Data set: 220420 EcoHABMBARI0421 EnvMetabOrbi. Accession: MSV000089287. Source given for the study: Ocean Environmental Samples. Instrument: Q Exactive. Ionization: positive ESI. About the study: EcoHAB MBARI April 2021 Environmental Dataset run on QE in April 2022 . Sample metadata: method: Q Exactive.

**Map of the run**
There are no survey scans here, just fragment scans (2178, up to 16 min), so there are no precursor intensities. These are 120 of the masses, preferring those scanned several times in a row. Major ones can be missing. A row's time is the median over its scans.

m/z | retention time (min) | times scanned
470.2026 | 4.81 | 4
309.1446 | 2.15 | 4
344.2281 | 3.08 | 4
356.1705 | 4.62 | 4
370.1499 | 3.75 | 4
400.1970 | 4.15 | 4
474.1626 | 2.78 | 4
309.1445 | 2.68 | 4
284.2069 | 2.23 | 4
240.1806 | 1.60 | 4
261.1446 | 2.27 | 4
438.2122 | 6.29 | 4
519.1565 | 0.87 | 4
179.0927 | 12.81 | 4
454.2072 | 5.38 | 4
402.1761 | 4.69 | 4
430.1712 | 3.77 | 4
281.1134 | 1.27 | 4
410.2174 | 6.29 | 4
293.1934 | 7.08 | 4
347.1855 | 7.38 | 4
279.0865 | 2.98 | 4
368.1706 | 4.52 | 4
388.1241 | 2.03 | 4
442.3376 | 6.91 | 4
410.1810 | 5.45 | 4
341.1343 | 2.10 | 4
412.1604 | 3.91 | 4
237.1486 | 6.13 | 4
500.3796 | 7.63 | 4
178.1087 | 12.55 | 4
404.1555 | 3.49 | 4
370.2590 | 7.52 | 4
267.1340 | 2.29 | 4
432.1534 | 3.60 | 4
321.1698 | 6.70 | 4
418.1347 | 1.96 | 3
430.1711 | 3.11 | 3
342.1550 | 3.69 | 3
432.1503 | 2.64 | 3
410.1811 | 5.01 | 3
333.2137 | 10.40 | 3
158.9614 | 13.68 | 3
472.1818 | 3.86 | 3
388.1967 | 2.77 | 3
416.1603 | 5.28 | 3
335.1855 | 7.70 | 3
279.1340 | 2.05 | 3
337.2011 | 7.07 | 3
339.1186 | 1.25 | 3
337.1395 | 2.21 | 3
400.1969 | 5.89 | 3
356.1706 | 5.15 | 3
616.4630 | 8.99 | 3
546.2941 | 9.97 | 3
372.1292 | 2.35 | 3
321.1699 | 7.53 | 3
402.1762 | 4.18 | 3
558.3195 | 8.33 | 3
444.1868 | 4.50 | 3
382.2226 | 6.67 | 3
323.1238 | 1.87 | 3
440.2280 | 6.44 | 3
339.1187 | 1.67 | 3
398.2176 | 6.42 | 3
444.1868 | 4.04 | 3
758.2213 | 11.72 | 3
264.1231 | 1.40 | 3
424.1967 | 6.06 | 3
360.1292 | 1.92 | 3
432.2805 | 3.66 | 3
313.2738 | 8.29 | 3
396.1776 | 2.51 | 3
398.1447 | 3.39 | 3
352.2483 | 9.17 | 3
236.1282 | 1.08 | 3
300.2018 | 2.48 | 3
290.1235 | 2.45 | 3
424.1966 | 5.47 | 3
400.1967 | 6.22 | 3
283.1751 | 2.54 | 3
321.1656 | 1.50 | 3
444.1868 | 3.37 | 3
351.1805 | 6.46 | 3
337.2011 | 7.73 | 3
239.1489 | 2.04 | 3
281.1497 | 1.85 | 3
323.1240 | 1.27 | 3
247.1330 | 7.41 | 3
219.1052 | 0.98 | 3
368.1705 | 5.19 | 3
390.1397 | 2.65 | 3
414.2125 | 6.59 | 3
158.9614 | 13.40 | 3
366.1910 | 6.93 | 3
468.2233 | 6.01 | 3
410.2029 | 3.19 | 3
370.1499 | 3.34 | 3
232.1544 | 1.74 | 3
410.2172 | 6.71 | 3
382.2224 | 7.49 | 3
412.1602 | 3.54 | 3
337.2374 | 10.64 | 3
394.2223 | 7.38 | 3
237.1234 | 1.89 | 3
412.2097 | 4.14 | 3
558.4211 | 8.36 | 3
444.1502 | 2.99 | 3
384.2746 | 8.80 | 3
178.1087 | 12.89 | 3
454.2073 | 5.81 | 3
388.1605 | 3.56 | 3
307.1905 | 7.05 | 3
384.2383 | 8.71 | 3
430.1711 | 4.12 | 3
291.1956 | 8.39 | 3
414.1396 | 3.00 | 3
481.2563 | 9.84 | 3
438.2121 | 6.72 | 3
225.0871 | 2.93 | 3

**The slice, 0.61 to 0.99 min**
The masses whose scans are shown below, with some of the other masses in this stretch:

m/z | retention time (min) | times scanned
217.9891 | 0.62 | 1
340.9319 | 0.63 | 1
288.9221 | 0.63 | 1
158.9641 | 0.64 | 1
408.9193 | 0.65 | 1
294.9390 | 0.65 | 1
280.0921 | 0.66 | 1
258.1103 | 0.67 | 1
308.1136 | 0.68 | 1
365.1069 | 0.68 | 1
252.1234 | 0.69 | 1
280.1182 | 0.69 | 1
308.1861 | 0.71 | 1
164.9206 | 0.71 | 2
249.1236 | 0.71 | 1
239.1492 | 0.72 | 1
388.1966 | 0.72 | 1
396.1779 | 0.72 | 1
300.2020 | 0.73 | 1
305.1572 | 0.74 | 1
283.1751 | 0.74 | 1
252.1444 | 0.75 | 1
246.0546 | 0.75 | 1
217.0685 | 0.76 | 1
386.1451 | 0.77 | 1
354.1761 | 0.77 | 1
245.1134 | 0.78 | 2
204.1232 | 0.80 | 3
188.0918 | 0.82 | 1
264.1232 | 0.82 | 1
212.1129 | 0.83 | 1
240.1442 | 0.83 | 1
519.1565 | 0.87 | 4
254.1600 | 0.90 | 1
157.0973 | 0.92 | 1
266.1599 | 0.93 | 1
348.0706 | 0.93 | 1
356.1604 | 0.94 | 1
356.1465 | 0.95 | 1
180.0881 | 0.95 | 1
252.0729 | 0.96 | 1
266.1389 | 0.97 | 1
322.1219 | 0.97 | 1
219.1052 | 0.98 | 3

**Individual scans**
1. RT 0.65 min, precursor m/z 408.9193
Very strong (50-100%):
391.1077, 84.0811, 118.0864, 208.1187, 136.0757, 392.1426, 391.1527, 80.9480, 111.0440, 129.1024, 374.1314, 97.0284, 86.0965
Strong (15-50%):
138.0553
Reads as inorganic or metal-containing ion. A better scan would help confirm this.

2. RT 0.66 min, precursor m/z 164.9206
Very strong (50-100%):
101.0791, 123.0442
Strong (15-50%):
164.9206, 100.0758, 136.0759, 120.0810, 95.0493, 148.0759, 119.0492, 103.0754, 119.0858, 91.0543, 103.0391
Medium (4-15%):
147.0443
Unassigned.

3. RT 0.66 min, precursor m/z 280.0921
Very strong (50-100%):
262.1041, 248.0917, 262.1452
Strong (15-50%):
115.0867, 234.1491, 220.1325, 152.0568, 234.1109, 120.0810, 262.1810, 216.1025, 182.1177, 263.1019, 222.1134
Ion formula C8H20NNaO6P+; adduct and structure open. This ion alone may not settle the call.

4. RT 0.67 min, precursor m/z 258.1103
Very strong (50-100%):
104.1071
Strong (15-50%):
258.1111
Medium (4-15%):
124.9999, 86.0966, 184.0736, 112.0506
By mass alone: 104.1071 C5H14NO+, 86.0966 C5H12N+. Formula candidates: C8H21NO6P+, score 0.40. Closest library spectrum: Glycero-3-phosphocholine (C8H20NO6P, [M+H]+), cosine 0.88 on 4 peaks; too weak to name it.

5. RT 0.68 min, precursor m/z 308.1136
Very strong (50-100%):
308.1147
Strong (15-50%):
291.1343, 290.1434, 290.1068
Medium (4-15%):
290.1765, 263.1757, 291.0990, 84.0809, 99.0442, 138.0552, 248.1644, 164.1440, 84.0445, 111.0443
By mass alone: 138.0552 C7H8NO2+, 111.0443 C6H7O2+, 99.0442 C5H7O2+, 84.0809 C5H10N+, 84.0445 C4H6NO+.

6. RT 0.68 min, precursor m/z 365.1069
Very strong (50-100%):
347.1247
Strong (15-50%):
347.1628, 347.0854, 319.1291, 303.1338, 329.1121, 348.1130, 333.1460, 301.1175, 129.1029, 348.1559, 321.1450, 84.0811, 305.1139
Reads as metal adduct ion.

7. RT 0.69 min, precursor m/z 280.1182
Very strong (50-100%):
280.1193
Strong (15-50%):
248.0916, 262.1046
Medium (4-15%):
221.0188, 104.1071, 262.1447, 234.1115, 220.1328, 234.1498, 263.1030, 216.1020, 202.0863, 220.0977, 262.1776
Ion formula probably C14H18NO5+.

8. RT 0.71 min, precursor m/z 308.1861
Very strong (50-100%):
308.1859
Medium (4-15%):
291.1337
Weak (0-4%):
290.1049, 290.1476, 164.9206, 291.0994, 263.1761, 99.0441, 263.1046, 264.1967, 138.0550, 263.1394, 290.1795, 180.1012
Ion formula probably C17H26NO4+. A better scan would help confirm this.

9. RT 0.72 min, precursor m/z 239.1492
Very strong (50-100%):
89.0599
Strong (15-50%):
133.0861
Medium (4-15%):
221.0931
Likely pentaethylene glycol, OCCOCCOCCOCCOCCO (C10H22O6, [M+H]+). Likely class: Organooxygen compounds.
Peak assignments: m/z 133.0861 C6H13O3+ (piece *CCOCCOCCO); m/z 89.0599 C4H9O2+ (piece *CCOCCO)
Possible structures for C10H22O6 [M+H]+ (probability): pentaethylene glycol, OCCOCCOCCOCCOCCO, p=0.84; other, p=0.16

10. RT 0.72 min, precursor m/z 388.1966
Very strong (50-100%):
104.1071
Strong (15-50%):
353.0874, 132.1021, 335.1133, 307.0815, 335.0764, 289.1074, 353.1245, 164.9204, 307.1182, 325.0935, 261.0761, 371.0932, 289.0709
Ion formula probably C18H30NO8+. The call may need more than this one scan.

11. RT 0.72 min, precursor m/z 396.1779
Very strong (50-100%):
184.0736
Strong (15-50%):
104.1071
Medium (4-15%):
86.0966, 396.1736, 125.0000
Tentatively the lipid LPC 8:2;O (C16H30NO8P, [M+H]+).
Peak assignments: m/z 184.0736 C5H15NO4P+; m/z 125.0000 C2H6O4P+; m/z 104.1071 C5H14NO+; m/z 86.0966 C5H12N+

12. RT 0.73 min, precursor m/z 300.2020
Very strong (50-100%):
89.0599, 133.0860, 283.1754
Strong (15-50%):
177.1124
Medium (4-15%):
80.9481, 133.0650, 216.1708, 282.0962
Hexaethylene glycol, OCCOCCOCCOCCOCCOCCO; C12H26O7, [M+NH4]+. No standard was run. Likely class: Organooxygen compounds.
Peak assignments: m/z 283.1754 C12H27O7+ (loss of NH3); m/z 133.0860 C6H13O3+ (piece *CCOCCOCCO); m/z 133.0650 C9H9O+; m/z 89.0599 C4H9O2+ (piece *CCOCCO)
Possible structures for C12H26O7 [M+NH4]+ (probability): Hexaethylene glycol, OCCOCCOCCOCCOCCOCCO, p=0.93; other, p=0.07

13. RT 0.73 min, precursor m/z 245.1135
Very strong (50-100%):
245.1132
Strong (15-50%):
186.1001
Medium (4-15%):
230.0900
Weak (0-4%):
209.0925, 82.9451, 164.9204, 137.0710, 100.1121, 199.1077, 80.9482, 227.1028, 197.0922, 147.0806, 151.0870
Likely Palythine, COC1=C(NCC(=O)O)CC(O)(CO)CC1=N (C10H16N2O5, [M+H]+). Likely class: Carboxylic acids and derivatives.
Peak assignments: m/z 245.1132 C10H17N2O5+ (precursor); m/z 230.0900 C9H14N2O5+•; m/z 227.1028 C10H15N2O4+ (loss of H2O); m/z 209.0925 C10H13N2O3+ (loss of 2 H2O); m/z 199.1077 C9H15N2O3+ (loss of CH2O2); m/z 197.0922 C9H13N2O3+ (loss of CH4O2); m/z 151.0870 C8H11N2O+ (loss of C2H6O4); m/z 137.0710 C7H9N2O+; m/z 100.1121 C6H14N+
Possible structures for C10H16N2O5 [M+H]+ (probability): Palythine, COC1=C(NCC(=O)O)CC(O)(CO)CC1=N, p=0.77; other, p=0.23

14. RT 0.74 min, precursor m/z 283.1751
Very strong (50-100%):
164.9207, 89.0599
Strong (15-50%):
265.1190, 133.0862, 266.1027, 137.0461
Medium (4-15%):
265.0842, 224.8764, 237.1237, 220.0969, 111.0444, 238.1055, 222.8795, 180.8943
Appears at about the same time as scan 12, and the two masses fit one molecule, C12H26O7, as [M+NH4]+ there and [M+H]+ here. Going by this scan only: By mass alone: 137.0461 C5H5N4O+, 133.0862 C6H13O3+, 89.0599 C4H9O2+.

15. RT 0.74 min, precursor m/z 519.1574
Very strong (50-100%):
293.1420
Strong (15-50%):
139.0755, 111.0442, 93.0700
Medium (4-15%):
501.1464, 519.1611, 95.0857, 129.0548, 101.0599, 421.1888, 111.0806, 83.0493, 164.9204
Neutral losses: H2O to 501.1464. By mass alone: 139.0755 C8H11O2+, 129.0548 C6H9O3+, 111.0806 C7H11O+, 111.0442 C6H7O2+, 101.0599 C5H9O2+, 95.0857 C7H11+, 93.0700 C7H9+.

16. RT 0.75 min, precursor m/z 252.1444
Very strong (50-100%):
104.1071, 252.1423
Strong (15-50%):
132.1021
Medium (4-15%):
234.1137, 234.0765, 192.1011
By mass alone: 132.1021 C6H14NO2+, 104.1071 C5H14NO+. Formula candidates: C10H22NO6+, score 0.45.

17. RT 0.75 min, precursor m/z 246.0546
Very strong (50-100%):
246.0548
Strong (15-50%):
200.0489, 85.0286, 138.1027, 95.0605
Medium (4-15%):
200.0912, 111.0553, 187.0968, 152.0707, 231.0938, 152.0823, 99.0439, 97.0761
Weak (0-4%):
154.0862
Ion formula probably C8H12N3O4S+.
Peak assignments: m/z 246.0548 C8H12N3O4S+ (precursor); m/z 200.0489 C7H10N3O2S+ (loss of CH2O2); m/z 154.0862 C8H12NO2+ (loss of N2O2S); m/z 152.0823 C7H10N3O+ (loss of CH2O3S); m/z 152.0707 C8H10NO2+ (loss of H2N2O2S); m/z 138.1027 C7H12N3+; m/z 111.0553 C5H7N2O+; m/z 99.0439 C5H7O2+; m/z 97.0761 C5H9N2+; m/z 95.0605 C5H7N2+; m/z 85.0286 C4H5O2+

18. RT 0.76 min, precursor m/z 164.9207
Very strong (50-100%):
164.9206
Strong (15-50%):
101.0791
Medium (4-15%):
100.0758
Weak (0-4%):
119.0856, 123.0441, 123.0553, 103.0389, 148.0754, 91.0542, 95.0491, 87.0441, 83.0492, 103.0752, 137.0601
Unassigned.

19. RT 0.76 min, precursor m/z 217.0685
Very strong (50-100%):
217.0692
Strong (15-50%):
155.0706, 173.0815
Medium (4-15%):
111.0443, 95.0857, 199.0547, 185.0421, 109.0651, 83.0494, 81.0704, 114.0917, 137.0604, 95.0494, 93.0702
Likely formula C7H14O6 ([M+Na]+, ion C7H14NaO6+).

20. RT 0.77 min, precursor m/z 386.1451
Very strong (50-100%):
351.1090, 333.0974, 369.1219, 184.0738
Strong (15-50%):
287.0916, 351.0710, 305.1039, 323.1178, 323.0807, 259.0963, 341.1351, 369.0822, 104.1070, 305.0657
Neutral losses: H2O + NH3 to 351.1090. By mass alone: 104.1070 C5H14NO+.

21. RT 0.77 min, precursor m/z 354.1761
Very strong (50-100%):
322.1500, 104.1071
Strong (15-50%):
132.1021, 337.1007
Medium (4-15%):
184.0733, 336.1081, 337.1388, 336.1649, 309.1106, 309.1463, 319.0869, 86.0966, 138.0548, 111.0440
Neutral losses: H2O to 336.1649, CH4O to 322.1500. Formula candidates: C14H28NO9+, score 0.83. If C14H28NO9+: assigned ions: 336.1649 C14H26NO8+, 322.1500 C13H24NO8+, 138.0548 C7H8NO2+, 132.1021 C6H14NO2+, 111.0440 C6H7O2+, 104.1071 C5H14NO+, 86.0966 C5H12N+.

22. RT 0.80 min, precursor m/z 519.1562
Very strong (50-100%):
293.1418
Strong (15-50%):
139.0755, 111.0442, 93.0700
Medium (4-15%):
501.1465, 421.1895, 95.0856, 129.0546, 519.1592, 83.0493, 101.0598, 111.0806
Neutral losses: H2O to 501.1465. Formula candidates: C26H28N2NaO6S+, score 0.67. Top candidate: [M+Na]+ of C26H28N2O6S. If C26H28N2NaO6S+: assigned ions: 501.1465 C26H26N2NaO5S+, 421.1895 C26H26N2NaO2+, 139.0755 C8H11O2+, 129.0546 C6H9O3+, 111.0806 C7H11O+, 111.0442 C6H7O2+, 101.0598 C5H9O2+, 95.0856 C7H11+, 93.0700 C7H9+, 83.0493 C5H7O+.

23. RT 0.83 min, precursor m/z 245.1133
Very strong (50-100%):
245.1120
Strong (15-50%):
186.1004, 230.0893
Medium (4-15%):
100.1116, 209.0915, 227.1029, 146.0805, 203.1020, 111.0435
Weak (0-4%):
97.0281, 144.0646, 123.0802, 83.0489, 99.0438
Likely Palythine, COC1=C(N)CC(O)(CO)CC1=NCC(=O)O (C10H16N2O5, [M+H]+).
Peak assignments: m/z 245.1120 C10H17N2O5+ (precursor); m/z 230.0893 C9H14N2O5+•; m/z 227.1029 C10H15N2O4+ (loss of H2O); m/z 209.0915 C10H13N2O3+ (loss of 2 H2O); m/z 203.1020 C8H15N2O4+ (loss of C2H2O); m/z 146.0805 C6H12NO3+ (loss of C4H5NO2); m/z 123.0802 C8H11O+; m/z 111.0435 C6H7O2+; m/z 100.1116 C6H14N+; m/z 99.0438 C5H7O2+; m/z 97.0281 C5H5O2+; m/z 83.0489 C5H7O+
Possible structures for C10H16N2O5 [M+H]+ (probability): Palythine, COC1=C(N)CC(O)(CO)CC1=NCC(=O)O, p=0.71; 5,6-dihydrothymidine, CC1CN(C2CC(O)C(CO)O2)C(=O)N=C1O, p=0.04; other, p=0.25

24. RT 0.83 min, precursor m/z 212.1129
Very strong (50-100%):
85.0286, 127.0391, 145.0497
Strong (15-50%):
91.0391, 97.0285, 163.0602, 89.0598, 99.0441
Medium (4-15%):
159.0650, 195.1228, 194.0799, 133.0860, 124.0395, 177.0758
Appears at about the same time as scan 19, and the two masses fit one molecule, C7H14O6, as [M+Na]+ there and [M+NH4]+ here. Tentatively Methyl beta-galactoside, COC1OC(CO)C(O)C(O)C1O or a related isomer (C7H14O6, [M+NH4]+).
Peak assignments: m/z 177.0758 C7H13O5+ (loss of H2O + NH3); m/z 163.0602 C6H11O5+; m/z 159.0650 C7H11O4+ (loss of 2 H2O + NH3); m/z 145.0497 C6H9O4+; m/z 133.0860 C6H13O3+ (loss of CH5NO3); m/z 127.0391 C6H7O3+; m/z 99.0441 C5H7O2+; m/z 97.0285 C5H5O2+; m/z 91.0391 C3H7O3+; m/z 89.0598 C4H9O2+; m/z 85.0286 C4H5O2+
Possible structures for C7H14O6 [M+NH4]+ (probability): Methyl beta-galactoside, COC1OC(CO)C(O)C(O)C1O, p=0.18; other, p=0.82

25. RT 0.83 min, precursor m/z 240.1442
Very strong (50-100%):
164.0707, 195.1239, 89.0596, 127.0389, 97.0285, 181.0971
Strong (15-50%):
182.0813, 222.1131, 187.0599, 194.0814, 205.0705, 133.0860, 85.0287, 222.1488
Ion formula probably C9H22NO6+. The call may need more than this one scan.

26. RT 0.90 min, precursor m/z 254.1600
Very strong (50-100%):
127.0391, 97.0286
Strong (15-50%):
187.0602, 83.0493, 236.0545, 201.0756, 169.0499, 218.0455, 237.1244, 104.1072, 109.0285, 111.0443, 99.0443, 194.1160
By mass alone: 104.1072 C5H14NO+.

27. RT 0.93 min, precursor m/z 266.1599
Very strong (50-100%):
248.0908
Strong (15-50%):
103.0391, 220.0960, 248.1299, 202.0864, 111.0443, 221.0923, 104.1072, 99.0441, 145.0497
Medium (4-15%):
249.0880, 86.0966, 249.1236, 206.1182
Ion formula probably C11H24NO6+. A better scan would help confirm this.

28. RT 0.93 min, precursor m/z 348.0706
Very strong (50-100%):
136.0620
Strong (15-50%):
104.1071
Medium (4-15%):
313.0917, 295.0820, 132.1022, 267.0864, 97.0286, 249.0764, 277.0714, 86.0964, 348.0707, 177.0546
Tentatively adenosine 5'-monophosphate, Nc1ncnc2c1ncn2C1OC(COP(=O)(O)O)C(O)C1O or a related isomer (C10H14N5O7P, [M+H]+).
Peak assignments: m/z 348.0707 C10H15N5O7P+ (precursor); m/z 136.0620 C5H6N5+; m/z 97.0286 C5H5O2+; m/z 86.0964 C5H12N+
Possible structures for C10H14N5O7P [M+H]+ (probability): adenosine 5'-monophosphate, Nc1ncnc2c1ncn2C1OC(COP(=O)(O)O)C(O)C1O, p=0.32; 2'-Adenylic acid, Nc1ncnc2c1ncn2C1OC(CO)C(O)C1OP(=O)(O)O, p=0.05; 7-(5-O-phosphono-ribofuranosyl)-7H-purin-2-amine, N=c1nc2ncn(C3OC(COP(=O)(O)O)C(O)C3O)c2c[nH]1, p=0.03; other, p=0.60

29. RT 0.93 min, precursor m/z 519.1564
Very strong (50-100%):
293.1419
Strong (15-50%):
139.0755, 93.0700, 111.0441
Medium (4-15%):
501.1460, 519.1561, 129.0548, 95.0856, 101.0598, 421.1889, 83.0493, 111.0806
Neutral losses: H2O to 501.1460. Formula candidates: C26H28N2NaO6S+, score 0.66; C31H23N2O6+, score 0.28. Top candidate: [M+Na]+ of C26H28N2O6S. If C26H28N2NaO6S+: fragments: 501.1460 C26H26N2NaO5S+, 421.1889 C26H26N2NaO2+, 139.0755 C8H11O2+, 129.0548 C6H9O3+, 111.0806 C7H11O+, 111.0441 C6H7O2+, 101.0598 C5H9O2+, 95.0856 C7H11+, 93.0700 C7H9+, 83.0493 C5H7O+.

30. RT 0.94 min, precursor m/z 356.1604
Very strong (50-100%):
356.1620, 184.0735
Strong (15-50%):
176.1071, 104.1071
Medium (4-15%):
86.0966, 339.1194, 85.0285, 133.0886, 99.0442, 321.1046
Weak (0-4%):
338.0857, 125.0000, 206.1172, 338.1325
Formula candidates: C19H22N3O4+, score 0.83. Top candidate: [M+H]+ of C19H21N3O4. If C19H22N3O4+: fragments: 206.1172 C12H16NO2+, 176.1071 C11H14NO+, 104.1071 C5H14NO+, 99.0442 C5H7O2+, 86.0966 C5H12N+, 85.0285 C4H5O2+.

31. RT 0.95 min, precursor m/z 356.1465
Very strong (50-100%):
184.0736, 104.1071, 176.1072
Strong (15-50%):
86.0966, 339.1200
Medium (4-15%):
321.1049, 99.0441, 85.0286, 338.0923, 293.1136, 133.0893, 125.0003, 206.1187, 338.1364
Tentatively the lipid LPC 5:1;O (C13H26NO8P, [M+H]+).
Peak assignments: m/z 339.1200 C13H24O8P+ (loss of NH3); m/z 338.1364 C13H25NO7P+ (loss of H2O); m/z 206.1187 C12H16NO2+; m/z 184.0736 C5H15NO4P+; m/z 176.1072 C11H14NO+; m/z 125.0003 C2H6O4P+; m/z 104.1071 C5H14NO+; m/z 99.0441 C5H7O2+; m/z 86.0966 C5H12N+; m/z 85.0286 C4H5O2+

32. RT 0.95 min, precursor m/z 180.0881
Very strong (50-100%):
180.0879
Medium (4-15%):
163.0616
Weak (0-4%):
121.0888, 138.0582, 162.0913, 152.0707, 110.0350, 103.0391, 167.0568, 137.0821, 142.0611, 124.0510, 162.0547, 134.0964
Likely formula C7H9N5O ([M+H]+, ion C7H10N5O+).

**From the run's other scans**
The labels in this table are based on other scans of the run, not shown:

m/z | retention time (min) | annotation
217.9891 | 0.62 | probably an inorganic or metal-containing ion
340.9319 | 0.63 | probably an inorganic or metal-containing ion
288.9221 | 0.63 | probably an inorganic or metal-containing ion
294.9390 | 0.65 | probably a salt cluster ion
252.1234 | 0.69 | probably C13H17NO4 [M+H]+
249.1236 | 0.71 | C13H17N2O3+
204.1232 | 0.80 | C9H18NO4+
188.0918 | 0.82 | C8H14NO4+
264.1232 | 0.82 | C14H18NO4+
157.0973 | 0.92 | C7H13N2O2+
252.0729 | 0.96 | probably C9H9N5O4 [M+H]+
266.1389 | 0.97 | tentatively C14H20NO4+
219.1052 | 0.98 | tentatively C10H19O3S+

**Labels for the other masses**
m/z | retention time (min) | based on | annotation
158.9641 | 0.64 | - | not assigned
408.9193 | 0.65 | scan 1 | probably an inorganic or metal-containing ion
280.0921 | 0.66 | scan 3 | probably C8H20NNaO6P+
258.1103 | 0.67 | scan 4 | not assigned
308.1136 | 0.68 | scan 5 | not assigned
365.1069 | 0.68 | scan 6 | probably a metal adduct ion
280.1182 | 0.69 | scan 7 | tentatively C14H18NO5+
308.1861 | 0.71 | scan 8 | tentatively C17H26NO4+
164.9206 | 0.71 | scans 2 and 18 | not assigned
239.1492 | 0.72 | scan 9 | likely pentaethylene glycol, C10H22O6 [M+H]+, usually a lab contaminant
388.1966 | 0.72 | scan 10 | tentatively C18H30NO8+
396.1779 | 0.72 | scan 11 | tentatively LPC 8:2;O, C16H30NO8P [M+H]+
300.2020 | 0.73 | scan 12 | Hexaethylene glycol, C12H26O7 [M+NH4]+, usually a lab contaminant
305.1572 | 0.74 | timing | probably [M+Na]+ of the molecule that gives 300.2020 (Hexaethylene glycol), usually a lab contaminant
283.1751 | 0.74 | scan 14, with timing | probably [M+H]+ of the molecule that gives 300.2020 (Hexaethylene glycol), usually a lab contaminant
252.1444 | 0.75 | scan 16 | not assigned
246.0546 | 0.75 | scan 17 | tentatively C8H12N3O4S+
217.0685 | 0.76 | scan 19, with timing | probably [M+Na]+ of the molecule that gives 212.1129 (tentatively Methyl beta-galactoside or an isomer)
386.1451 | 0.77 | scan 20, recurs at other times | not assigned (perhaps background, or a peak's tail)
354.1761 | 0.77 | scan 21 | not assigned
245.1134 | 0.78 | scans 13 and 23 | likely Palythine, C10H16N2O5 [M+H]+
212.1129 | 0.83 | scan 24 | tentatively Methyl beta-galactoside or an isomer, C7H14O6 [M+NH4]+
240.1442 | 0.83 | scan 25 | tentatively C9H22NO6+
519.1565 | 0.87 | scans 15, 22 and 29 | not assigned
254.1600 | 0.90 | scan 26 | not assigned
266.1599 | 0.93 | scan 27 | tentatively C11H24NO6+
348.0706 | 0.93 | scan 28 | tentatively adenosine 5'-monophosphate or an isomer, C10H14N5O7P [M+H]+
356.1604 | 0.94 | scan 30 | not assigned
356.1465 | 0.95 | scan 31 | tentatively LPC 5:1;O, C13H26NO8P [M+H]+
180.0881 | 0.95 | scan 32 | probably C7H9N5O [M+H]+
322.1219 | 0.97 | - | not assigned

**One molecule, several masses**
- At 0.73 min, 3 masses probably come from one molecule, Hexaethylene glycol (C12H26O7), usually a lab contaminant: 300.2020 [M+NH4]+, 283.1751 [M+H]+ and 305.1572 [M+Na]+.
- At 0.83 min, 2 masses probably come from one molecule, tentatively Methyl beta-galactoside or an isomer (C7H14O6): 212.1129 [M+NH4]+ and 217.0685 [M+Na]+.